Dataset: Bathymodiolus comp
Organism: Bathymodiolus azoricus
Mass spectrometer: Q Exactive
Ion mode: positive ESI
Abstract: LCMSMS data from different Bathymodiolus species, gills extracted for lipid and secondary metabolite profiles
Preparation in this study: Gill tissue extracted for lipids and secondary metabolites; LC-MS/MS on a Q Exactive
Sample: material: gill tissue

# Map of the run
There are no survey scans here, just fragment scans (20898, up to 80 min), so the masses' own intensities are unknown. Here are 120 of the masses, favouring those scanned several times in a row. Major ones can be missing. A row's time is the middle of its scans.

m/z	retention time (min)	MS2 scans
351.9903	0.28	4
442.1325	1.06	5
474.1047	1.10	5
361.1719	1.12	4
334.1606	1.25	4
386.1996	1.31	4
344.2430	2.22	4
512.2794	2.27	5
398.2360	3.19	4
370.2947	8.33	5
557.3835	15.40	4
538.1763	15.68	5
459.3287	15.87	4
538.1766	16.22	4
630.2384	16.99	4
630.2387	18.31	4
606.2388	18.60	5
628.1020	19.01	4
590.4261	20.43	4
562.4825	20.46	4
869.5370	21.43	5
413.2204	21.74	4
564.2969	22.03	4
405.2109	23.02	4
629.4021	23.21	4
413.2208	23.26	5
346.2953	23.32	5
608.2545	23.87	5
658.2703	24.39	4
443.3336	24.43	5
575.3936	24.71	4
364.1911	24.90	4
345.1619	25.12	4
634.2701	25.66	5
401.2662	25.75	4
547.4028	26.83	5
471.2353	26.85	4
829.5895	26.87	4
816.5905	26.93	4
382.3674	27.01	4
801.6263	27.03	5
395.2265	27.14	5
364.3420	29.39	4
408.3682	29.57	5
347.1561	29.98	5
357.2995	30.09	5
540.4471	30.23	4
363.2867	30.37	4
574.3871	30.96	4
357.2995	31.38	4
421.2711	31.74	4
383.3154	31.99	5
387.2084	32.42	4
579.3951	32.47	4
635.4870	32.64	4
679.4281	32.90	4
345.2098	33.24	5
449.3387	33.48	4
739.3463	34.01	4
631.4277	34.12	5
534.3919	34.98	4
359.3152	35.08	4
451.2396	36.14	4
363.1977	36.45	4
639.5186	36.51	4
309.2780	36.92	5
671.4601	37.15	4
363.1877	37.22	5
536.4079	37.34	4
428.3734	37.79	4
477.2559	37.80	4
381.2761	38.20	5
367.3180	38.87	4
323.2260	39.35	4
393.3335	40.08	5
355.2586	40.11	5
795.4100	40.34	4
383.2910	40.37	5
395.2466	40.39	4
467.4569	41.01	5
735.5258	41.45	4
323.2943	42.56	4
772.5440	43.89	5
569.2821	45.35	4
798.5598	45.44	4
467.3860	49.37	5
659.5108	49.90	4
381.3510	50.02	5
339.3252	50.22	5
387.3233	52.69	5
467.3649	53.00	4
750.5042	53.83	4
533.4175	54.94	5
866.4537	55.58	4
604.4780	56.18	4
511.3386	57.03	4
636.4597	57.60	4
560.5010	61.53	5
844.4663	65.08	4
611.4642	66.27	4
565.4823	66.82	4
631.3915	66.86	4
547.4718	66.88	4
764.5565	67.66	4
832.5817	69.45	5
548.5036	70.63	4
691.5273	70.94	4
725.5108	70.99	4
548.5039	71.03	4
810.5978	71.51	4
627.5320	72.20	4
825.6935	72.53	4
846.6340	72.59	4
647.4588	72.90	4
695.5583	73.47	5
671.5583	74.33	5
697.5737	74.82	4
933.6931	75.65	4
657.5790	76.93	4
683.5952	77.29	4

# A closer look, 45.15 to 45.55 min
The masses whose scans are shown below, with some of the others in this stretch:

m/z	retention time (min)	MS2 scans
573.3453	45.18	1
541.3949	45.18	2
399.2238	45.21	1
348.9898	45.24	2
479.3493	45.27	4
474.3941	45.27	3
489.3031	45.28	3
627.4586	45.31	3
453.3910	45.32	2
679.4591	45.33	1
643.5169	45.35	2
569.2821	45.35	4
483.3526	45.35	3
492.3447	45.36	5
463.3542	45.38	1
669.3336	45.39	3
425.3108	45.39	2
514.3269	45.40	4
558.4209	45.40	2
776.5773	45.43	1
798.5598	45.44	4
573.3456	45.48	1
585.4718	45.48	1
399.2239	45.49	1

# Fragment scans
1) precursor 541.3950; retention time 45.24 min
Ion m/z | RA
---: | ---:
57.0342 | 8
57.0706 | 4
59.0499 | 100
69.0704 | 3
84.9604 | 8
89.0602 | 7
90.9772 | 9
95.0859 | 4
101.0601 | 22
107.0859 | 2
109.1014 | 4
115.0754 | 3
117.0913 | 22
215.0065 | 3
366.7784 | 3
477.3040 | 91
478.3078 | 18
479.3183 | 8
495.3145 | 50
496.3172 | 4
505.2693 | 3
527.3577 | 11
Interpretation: Ion formula C27H57O10+; adduct and structure open. A better scan would help confirm this.

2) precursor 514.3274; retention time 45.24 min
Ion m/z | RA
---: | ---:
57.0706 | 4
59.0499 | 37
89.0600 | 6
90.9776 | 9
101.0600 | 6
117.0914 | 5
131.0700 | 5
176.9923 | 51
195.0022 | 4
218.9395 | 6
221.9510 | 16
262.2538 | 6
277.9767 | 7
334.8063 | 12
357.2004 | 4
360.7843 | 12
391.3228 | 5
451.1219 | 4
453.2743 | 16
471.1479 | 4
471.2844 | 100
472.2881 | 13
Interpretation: Tentatively the lipid LPE O-20:2 (C25H50NO6P, [M+Na]+).
Assigned peaks:
m/z 471.2844 C23H45NaO6P+ loss of C2H5N
m/z 453.2743 C23H43NaO5P+ loss of C2H7NO
m/z 262.2538 C18H32N+
m/z 176.9923 C3H7NaO5P+
m/z 131.0700 C6H11O3+
m/z 117.0914 C6H13O2+
m/z 101.0600 C5H9O2+
m/z 59.0499 C3H7O+

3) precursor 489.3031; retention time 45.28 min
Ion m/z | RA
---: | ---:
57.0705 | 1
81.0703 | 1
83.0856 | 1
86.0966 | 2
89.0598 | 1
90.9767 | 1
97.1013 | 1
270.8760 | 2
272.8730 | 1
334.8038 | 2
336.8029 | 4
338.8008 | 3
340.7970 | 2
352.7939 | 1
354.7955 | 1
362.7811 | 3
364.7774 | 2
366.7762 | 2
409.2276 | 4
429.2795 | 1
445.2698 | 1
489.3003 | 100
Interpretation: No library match. No formula scored well. By mass alone: 97.1013 C7H13+, 89.0598 C4H9O2+, 86.0966 C5H12N+, 83.0856 C6H11+, 81.0703 C6H9+, 57.0705 C4H9+. Often a marker: 86.0966 (leucine or isoleucine immonium); isomers are possible.

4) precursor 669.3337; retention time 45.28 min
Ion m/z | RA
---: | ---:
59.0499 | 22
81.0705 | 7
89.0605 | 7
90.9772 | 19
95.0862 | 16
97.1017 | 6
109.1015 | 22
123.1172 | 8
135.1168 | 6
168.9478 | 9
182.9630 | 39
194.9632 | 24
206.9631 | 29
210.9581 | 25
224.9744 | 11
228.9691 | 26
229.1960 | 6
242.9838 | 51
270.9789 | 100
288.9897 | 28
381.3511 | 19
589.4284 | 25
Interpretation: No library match. No formula scored well. By mass alone: 135.1168 C10H15+, 123.1172 C9H15+, 109.1015 C8H13+, 97.1017 C7H13+, 95.0862 C7H11+, 89.0605 C4H9O2+, 81.0705 C6H9+, 59.0499 C3H7O+.

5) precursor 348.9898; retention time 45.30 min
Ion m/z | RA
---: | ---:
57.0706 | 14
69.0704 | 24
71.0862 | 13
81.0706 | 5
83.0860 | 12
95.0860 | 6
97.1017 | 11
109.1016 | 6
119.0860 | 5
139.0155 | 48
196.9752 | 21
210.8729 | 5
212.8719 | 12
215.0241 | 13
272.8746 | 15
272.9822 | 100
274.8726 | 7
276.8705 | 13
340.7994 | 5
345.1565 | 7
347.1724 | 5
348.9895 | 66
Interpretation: Likely Tris(1-chloro-2-propyl)phosphate, CC(CCl)OP(=O)(OC(C)CCl)OC(C)CCl or a close isomer (C9H18Cl3O4P, [M+Na]+). Likely class: Organic phosphoric acids and derivatives.
Chance of each structure for C9H18Cl3O4P [M+Na]+:
Tris(1-chloro-2-propyl)phosphate, CC(CCl)OP(=O)(OC(C)CCl)OC(C)CCl, p=0.29
Tris(3-chloropropyl) phosphate, O=P(OCCCCl)(OCCCCl)OCCCCl, p=0.05
bis(1-chloropropan-2-yl) 2-chloropropyl phosphate, CC(Cl)COP(=O)(OC(C)CCl)OC(C)CCl, p=0.04
Tris(2-chloropropyl) phosphate, CC(Cl)COP(=O)(OCC(C)Cl)OCC(C)Cl, p=0.03
other, p=0.59
Assigned peaks:
m/z 348.9895 C9H18Cl3NaO4P+ precursor
m/z 119.0860 C9H11+
m/z 109.1016 C8H13+
m/z 97.1017 C7H13+
m/z 95.0860 C7H11+
m/z 83.0860 C6H11+
m/z 81.0706 C6H9+
m/z 71.0862 C5H11+
m/z 69.0704 C5H9+
m/z 57.0706 C4H9+

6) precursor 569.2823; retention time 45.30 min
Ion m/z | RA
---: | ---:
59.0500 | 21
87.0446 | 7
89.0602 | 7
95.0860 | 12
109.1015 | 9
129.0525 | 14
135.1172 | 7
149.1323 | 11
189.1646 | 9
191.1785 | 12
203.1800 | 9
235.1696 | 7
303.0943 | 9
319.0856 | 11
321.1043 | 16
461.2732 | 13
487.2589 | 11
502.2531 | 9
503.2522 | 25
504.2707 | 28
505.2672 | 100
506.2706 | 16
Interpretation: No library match. No formula scored well. Losses from the precursor: CH2O2 + H2O to 505.2672. By mass alone: 149.1323 C11H17+, 135.1172 C10H15+, 109.1015 C8H13+, 95.0860 C7H11+, 89.0602 C4H9O2+, 87.0446 C4H7O2+, 59.0500 C3H7O+.

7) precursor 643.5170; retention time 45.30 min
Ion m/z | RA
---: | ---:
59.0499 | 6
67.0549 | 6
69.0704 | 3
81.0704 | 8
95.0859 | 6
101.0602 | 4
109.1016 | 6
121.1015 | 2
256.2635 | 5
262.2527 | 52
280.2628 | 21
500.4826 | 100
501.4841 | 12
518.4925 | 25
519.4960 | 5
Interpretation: [M+H]+ of C36H71N2O5P; a weak lead is CCCCCCCCCC=CCCC=CC(O)C(COP(=O)(O)CCN)NC(=O)CCCCCCCCCCCCCCC or something close to it. Likely class: Sphingolipids.
Chance of each structure for C36H71N2O5P [M+H]+:
CCCCCCCCCC=CCCC=CC(O)C(COP(=O)(O)CCN)NC(=O)CCCCCCCCCCCCCCC, p=0.38
other, p=0.62
Assigned peaks:
m/z 518.4925 C34H64NO2+
m/z 500.4826 C34H62NO+
m/z 262.2527 C18H32N+
m/z 256.2635 C16H34NO+
m/z 109.1016 C8H13+
m/z 95.0859 C7H11+
m/z 81.0704 C6H9+
m/z 67.0549 C5H7+
m/z 59.0499 C3H7O+

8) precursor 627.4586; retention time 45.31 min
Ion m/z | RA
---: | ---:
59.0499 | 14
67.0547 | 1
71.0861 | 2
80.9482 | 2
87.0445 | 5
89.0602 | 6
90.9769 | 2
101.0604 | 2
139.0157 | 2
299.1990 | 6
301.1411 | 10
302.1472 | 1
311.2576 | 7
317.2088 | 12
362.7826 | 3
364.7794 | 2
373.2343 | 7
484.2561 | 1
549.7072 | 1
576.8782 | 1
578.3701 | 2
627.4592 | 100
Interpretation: Ion formula probably C37H64NaO6+.
Assigned peaks:
m/z 627.4592 C37H64NaO6+ precursor
m/z 373.2343 C21H34NaO4+
m/z 317.2088 C18H30NaO3+
m/z 301.1411 C16H22NaO4+
m/z 299.1990 C18H28NaO2+
m/z 101.0604 C5H9O2+
m/z 87.0445 C4H7O2+
m/z 71.0861 C5H11+
m/z 67.0547 C5H7+
m/z 59.0499 C3H7O+

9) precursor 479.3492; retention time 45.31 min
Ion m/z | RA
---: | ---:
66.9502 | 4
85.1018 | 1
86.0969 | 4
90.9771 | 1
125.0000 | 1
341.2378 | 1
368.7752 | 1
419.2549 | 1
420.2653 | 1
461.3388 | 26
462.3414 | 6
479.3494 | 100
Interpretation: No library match. No formula scored well. Losses from the precursor: H2O to 461.3388. By mass alone: 86.0969 C5H12N+.

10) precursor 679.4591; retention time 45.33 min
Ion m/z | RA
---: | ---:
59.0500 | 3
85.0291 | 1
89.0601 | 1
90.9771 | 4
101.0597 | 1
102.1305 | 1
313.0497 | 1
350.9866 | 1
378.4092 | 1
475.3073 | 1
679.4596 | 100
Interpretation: Ion formula C33H68NaO12+; adduct and structure open. This ion alone may not settle the call.

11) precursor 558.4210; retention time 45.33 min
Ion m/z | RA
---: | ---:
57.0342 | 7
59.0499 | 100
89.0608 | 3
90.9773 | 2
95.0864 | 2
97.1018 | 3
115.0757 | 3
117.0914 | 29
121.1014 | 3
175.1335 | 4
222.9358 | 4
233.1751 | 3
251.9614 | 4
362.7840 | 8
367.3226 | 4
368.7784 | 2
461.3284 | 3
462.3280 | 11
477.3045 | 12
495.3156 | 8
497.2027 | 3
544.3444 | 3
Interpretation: C27H56O10, seen as [M+NH4]+; assigned to PPG (9), CC(O)COC(C)COC(C)COC(C)COC(C)COC(C)COC(C)COC(C)COC(C)CO. Likely class: Organooxygen compounds. A better scan would help confirm this.
Chance of each structure for C27H56O10 [M+NH4]+:
PPG (9), CC(O)COC(C)COC(C)COC(C)COC(C)COC(C)COC(C)COC(C)COC(C)CO, p=0.91
other, p=0.09
Assigned peaks:
m/z 117.0914 C6H13O2+
m/z 59.0499 C3H7O+
m/z 57.0342 C3H5O+

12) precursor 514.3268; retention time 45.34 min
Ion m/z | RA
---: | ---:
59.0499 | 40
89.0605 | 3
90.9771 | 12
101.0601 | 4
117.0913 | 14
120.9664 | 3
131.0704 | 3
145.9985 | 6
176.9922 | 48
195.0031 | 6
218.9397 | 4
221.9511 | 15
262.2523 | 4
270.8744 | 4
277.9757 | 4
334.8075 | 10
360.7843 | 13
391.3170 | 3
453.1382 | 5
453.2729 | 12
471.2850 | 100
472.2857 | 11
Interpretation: Tentatively the lipid LPE O-20:2 (C25H50NO6P, [M+Na]+).
Assigned peaks:
m/z 471.2850 C23H45NaO6P+ loss of C2H5N
m/z 262.2523 C16H33NNa+
m/z 195.0031 C3H9NaO6P+
m/z 176.9922 C3H7NaO5P+
m/z 145.9985 C2H6NNaO3P+
m/z 117.0913 C6H13O2+
m/z 101.0601 C5H9O2+
m/z 59.0499 C3H7O+

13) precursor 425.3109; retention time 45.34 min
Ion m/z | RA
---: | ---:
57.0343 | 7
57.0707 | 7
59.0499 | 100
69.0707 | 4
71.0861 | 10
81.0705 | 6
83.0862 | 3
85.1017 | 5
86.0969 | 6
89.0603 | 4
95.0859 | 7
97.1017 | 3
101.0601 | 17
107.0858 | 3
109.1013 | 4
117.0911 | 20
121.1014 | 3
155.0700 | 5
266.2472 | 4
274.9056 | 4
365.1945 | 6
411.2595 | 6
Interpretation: Likely PPG (7), CC(O)COC(C)COC(C)COC(C)COC(C)COC(C)COC(C)CO or a close isomer (C21H44O8, [M+H]+). Likely class: Organooxygen compounds.
Chance of each structure for C21H44O8 [M+H]+:
PPG (7), CC(O)COC(C)COC(C)COC(C)COC(C)COC(C)COC(C)CO, p=0.26
CC(O)COCC(C)OCC(C)OCC(C)OCC(C)OCC(C)OCC(C)O, p=0.06
other, p=0.68
Assigned peaks:
m/z 155.0700 C8H11O3+
m/z 117.0911 C6H13O2+
m/z 109.1013 C8H13+
m/z 101.0601 C5H9O2+
m/z 95.0859 C7H11+
m/z 85.1017 C6H13+
m/z 81.0705 C6H9+
m/z 71.0861 C5H11+
m/z 69.0707 C5H9+
m/z 59.0499 C3H7O+
m/z 57.0707 C4H9+
m/z 57.0343 C3H5O+

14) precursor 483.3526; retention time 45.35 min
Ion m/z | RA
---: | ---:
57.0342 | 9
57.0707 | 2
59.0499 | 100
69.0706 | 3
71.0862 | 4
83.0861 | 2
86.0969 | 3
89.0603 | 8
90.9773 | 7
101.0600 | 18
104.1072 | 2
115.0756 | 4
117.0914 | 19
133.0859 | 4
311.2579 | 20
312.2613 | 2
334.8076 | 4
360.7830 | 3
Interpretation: Likely PPG (8), CC(O)COC(C)COC(C)COC(C)COC(C)COC(C)COC(C)COC(C)CO or a close isomer (C24H50O9, [M+H]+). Likely class: Organooxygen compounds.
Chance of each structure for C24H50O9 [M+H]+:
PPG (8), CC(O)COC(C)COC(C)COC(C)COC(C)COC(C)COC(C)COC(C)CO, p=0.23
CC(O)COC(C)COC(C)COC(C)COCC(C)OCC(C)OCC(C)OCC(C)O, p=0.13
other, p=0.64
Assigned peaks:
m/z 117.0914 C6H13O2+
m/z 101.0600 C5H9O2+
m/z 89.0603 C4H9O2+
m/z 59.0499 C3H7O+
m/z 57.0342 C3H5O+

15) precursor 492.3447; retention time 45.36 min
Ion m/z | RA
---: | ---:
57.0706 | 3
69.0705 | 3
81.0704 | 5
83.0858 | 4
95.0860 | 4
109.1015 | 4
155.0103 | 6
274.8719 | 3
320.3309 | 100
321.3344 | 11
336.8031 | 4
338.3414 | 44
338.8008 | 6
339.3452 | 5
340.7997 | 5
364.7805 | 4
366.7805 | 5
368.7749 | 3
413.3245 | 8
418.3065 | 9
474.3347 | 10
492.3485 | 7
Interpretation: Probably LPE O-20:2, C25H50NO6P, as [M+H]+.
Assigned peaks:
m/z 492.3485 C25H51NO6P+ precursor
m/z 474.3347 C25H49NO5P+ loss of H2O
m/z 338.3414 C22H44NO+
m/z 320.3309 C22H42N+
m/z 155.0103 C3H8O5P+
m/z 95.0860 C7H11+
m/z 83.0858 C6H11+
m/z 81.0704 C6H9+

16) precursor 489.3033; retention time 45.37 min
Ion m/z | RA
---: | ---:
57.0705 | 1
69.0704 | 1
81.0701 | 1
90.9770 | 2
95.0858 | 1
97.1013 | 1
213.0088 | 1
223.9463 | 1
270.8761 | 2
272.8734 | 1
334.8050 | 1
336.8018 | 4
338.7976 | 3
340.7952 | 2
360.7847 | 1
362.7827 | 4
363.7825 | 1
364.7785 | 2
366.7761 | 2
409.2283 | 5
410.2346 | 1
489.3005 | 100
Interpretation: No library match. No formula scored well. By mass alone: 97.1013 C7H13+, 95.0858 C7H11+, 81.0701 C6H9+, 69.0704 C5H9+, 57.0705 C4H9+.

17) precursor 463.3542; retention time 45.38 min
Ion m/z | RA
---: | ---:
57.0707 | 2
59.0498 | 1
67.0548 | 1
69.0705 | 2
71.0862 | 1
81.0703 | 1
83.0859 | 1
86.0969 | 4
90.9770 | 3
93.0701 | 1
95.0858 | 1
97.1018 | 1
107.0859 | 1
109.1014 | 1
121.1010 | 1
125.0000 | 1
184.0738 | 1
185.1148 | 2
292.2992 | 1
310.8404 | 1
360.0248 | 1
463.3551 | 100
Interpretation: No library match. No formula scored well. By mass alone: 121.1010 C9H13+, 109.1014 C8H13+, 107.0859 C8H11+, 97.1018 C7H13+, 95.0858 C7H11+, 93.0701 C7H9+, 86.0969 C5H12N+, 83.0859 C6H11+, 81.0703 C6H9+, 71.0862 C5H11+, 69.0705 C5H9+, 67.0548 C5H7+, 59.0498 C3H7O+, 57.0707 C4H9+.

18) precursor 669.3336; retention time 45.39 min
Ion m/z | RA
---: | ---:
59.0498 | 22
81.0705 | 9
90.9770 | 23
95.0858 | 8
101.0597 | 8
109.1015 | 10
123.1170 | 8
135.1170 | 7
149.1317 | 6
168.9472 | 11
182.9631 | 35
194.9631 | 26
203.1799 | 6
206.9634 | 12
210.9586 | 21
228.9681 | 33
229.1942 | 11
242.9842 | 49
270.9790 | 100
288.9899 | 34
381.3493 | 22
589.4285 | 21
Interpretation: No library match. No formula scored well. By mass alone: 135.1170 C10H15+, 123.1170 C9H15+, 109.1015 C8H13+, 101.0597 C5H9O2+, 95.0858 C7H11+, 81.0705 C6H9+, 59.0498 C3H7O+.

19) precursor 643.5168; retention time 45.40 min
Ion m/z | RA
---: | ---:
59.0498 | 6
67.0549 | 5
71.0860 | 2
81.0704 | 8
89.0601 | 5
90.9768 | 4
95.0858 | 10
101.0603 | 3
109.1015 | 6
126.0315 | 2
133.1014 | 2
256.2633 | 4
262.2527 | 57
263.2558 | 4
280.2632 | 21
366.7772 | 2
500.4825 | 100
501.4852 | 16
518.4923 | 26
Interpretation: [M+H]+ of C36H71N2O5P; a weak lead is CCCCCCCCCC=CCCC=CC(O)C(COP(=O)(O)CCN)NC(=O)CCCCCCCCCCCCCCC or something close to it. Likely class: Sphingolipids.
Chance of each structure for C36H71N2O5P [M+H]+:
CCCCCCCCCC=CCCC=CC(O)C(COP(=O)(O)CCN)NC(=O)CCCCCCCCCCCCCCC, p=0.38
other, p=0.62
Assigned peaks:
m/z 518.4923 C34H64NO2+
m/z 500.4825 C34H62NO+
m/z 280.2632 C18H34NO+
m/z 262.2527 C18H32N+
m/z 256.2633 C16H34NO+
m/z 109.1015 C8H13+
m/z 95.0858 C7H11+
m/z 81.0704 C6H9+
m/z 67.0549 C5H7+
m/z 59.0498 C3H7O+

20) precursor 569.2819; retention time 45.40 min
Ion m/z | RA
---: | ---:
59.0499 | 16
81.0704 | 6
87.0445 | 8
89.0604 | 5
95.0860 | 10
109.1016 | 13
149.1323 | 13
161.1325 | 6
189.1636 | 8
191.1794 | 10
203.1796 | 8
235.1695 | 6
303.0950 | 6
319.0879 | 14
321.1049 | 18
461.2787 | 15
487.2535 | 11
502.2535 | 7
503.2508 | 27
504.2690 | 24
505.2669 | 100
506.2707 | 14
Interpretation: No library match. No formula scored well. Losses from the precursor: CH2O2 + H2O to 505.2669. By mass alone: 161.1325 C12H17+, 149.1323 C11H17+, 109.1016 C8H13+, 95.0860 C7H11+, 89.0604 C4H9O2+, 87.0445 C4H7O2+, 81.0704 C6H9+, 59.0499 C3H7O+.

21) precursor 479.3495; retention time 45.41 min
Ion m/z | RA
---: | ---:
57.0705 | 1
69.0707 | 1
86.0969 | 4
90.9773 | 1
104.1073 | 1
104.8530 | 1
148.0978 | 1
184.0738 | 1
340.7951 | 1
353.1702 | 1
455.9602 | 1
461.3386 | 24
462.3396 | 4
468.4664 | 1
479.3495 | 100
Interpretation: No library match. Tentative formulas, best first: C27H47N2O5+, score 0.62. If right, neutral C27H46N2O5, [M+H]+. Under C27H47N2O5+: peaks explained: 461.3386 C27H45N2O4+, 86.0969 C5H12N+.

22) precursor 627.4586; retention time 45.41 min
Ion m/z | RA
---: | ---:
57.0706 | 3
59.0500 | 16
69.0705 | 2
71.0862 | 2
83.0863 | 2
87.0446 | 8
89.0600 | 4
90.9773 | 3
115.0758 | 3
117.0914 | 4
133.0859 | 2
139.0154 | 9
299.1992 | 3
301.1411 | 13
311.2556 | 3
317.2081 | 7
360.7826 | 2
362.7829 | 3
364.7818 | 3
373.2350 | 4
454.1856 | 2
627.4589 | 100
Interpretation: Ion formula probably C37H64NaO6+.
Assigned peaks:
m/z 627.4589 C37H64NaO6+ precursor
m/z 373.2350 C21H34NaO4+
m/z 311.2556 C17H36NaO3+
m/z 301.1411 C16H22NaO4+
m/z 299.1992 C18H28NaO2+
m/z 117.0914 C6H13O2+
m/z 115.0758 C6H11O2+
m/z 87.0446 C4H7O2+
m/z 83.0863 C6H11+
m/z 71.0862 C5H11+
m/z 69.0705 C5H9+
m/z 59.0500 C3H7O+
m/z 57.0706 C4H9+

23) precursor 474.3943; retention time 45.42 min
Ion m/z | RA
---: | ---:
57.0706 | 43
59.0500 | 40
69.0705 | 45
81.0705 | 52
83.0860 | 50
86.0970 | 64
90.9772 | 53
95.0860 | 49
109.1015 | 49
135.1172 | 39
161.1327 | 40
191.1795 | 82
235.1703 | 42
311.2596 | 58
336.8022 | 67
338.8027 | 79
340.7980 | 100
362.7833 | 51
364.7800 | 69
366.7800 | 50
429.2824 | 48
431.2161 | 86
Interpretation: Ion formula C30H52NO3+; adduct and structure open.

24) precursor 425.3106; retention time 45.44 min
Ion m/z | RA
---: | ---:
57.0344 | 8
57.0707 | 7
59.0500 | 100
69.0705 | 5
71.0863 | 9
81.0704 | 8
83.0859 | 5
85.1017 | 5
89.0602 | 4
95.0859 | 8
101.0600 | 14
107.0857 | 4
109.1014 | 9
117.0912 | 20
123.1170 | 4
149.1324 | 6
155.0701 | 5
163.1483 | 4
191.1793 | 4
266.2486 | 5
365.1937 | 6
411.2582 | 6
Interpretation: Likely PPG (7), CC(O)COC(C)COC(C)COC(C)COC(C)COC(C)COC(C)CO or a close isomer (C21H44O8, [M+H]+). Likely class: Organooxygen compounds.
Chance of each structure for C21H44O8 [M+H]+:
PPG (7), CC(O)COC(C)COC(C)COC(C)COC(C)COC(C)COC(C)CO, p=0.25
CC(O)COCC(C)OCC(C)OCC(C)OCC(C)OCC(C)OCC(C)O, p=0.06
other, p=0.69
Assigned peaks:
m/z 191.1793 C14H23+
m/z 155.0701 C8H11O3+
m/z 149.1324 C11H17+
m/z 117.0912 C6H13O2+
m/z 109.1014 C8H13+
m/z 107.0857 C8H11+
m/z 101.0600 C5H9O2+
m/z 95.0859 C7H11+
m/z 89.0602 C4H9O2+
m/z 85.1017 C6H13+
m/z 83.0859 C6H11+
m/z 81.0704 C6H9+
m/z 71.0863 C5H11+
m/z 69.0705 C5H9+
m/z 59.0500 C3H7O+
m/z 57.0707 C4H9+
m/z 57.0344 C3H5O+

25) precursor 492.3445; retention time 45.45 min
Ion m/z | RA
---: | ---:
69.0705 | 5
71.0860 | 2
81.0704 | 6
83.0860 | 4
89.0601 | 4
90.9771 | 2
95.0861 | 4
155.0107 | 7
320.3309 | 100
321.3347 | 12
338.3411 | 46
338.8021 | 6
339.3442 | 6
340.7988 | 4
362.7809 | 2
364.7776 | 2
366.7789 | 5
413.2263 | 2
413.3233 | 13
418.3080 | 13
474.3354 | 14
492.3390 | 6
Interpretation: Probably LPE O-20:2, C25H50NO6P, as [M+H]+.
Assigned peaks:
m/z 474.3354 C25H49NO5P+ loss of H2O
m/z 418.3080 C22H45NO4P+ loss of C3H6O2
m/z 320.3309 C22H42N+
m/z 155.0107 C3H8O5P+
m/z 83.0860 C6H11+
m/z 81.0704 C6H9+
m/z 69.0705 C5H9+

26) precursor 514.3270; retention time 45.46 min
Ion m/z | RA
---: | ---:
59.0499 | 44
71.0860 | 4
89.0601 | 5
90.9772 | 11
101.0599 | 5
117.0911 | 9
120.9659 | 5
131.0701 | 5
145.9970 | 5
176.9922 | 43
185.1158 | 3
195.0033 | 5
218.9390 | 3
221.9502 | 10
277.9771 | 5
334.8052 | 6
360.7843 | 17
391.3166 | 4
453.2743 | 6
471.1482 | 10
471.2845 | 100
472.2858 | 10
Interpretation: Tentatively the lipid LPE O-20:2 (C25H50NO6P, [M+Na]+).
Assigned peaks:
m/z 471.2845 C23H45NaO6P+ loss of C2H5N
m/z 453.2743 C23H43NaO5P+ loss of C2H7NO
m/z 195.0033 C3H9NaO6P+
m/z 176.9922 C3H7NaO5P+
m/z 131.0701 C6H11O3+
m/z 117.0911 C6H13O2+
m/z 101.0599 C5H9O2+
m/z 71.0860 C5H11+
m/z 59.0499 C3H7O+

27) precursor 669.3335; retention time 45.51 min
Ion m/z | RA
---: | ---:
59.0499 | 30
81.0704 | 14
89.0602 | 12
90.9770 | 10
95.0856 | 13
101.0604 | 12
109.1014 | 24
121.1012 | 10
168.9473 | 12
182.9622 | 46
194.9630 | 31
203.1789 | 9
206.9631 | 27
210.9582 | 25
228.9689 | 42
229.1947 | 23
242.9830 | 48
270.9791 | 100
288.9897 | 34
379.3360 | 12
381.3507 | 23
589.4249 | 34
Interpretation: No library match. No formula scored well. By mass alone: 121.1012 C9H13+, 109.1014 C8H13+, 101.0604 C5H9O2+, 95.0856 C7H11+, 89.0602 C4H9O2+, 81.0704 C6H9+, 59.0499 C3H7O+.

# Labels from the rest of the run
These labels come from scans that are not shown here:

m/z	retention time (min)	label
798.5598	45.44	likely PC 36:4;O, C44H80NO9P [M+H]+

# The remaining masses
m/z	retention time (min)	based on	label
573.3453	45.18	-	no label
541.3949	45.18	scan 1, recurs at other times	probably C27H57O10+ (perhaps background, or a peak's tail)
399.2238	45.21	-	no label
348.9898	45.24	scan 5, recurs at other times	likely Tris(1-chloro-2-propyl)phosphate or an isomer, C9H18Cl3O4P [M+Na]+, usually a lab contaminant (perhaps background, or a peak's tail)
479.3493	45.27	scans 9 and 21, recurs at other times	no label (perhaps background, or a peak's tail)
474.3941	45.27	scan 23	probably C30H52NO3+
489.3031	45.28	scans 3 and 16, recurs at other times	no label (perhaps background, or a peak's tail)
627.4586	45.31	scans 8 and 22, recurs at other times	tentatively C37H64NaO6+ (perhaps background, or a peak's tail)
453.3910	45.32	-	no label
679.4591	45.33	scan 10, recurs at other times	probably C33H68NaO12+ (perhaps background, or a peak's tail)
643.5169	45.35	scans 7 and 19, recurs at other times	tentatively CCCCCCCCCC=CCCC=CC(O)C(COP(=O)(O)CCN)NC(=O)CCCCCCCCCCCCCCC or an isomer, C36H71N2O5P [M+H]+ (perhaps background, or a peak's tail)
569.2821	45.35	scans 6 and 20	no label
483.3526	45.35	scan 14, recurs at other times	likely PPG (8) or an isomer, C24H50O9 [M+H]+, usually a lab contaminant (perhaps background, or a peak's tail)
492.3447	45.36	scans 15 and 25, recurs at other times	likely LPE O-20:2, C25H50NO6P [M+H]+ (perhaps background, or a peak's tail)
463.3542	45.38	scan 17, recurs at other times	no label (perhaps background, or a peak's tail)
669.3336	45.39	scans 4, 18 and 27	no label
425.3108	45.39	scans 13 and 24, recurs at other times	likely PPG (7) or an isomer, C21H44O8 [M+H]+, usually a lab contaminant (perhaps background, or a peak's tail)
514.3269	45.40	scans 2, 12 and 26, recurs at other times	tentatively LPE O-20:2, C25H50NO6P [M+Na]+ (perhaps background, or a peak's tail)
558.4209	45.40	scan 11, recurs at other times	likely PPG (9), C27H56O10 [M+NH4]+, usually a lab contaminant (perhaps background, or a peak's tail)
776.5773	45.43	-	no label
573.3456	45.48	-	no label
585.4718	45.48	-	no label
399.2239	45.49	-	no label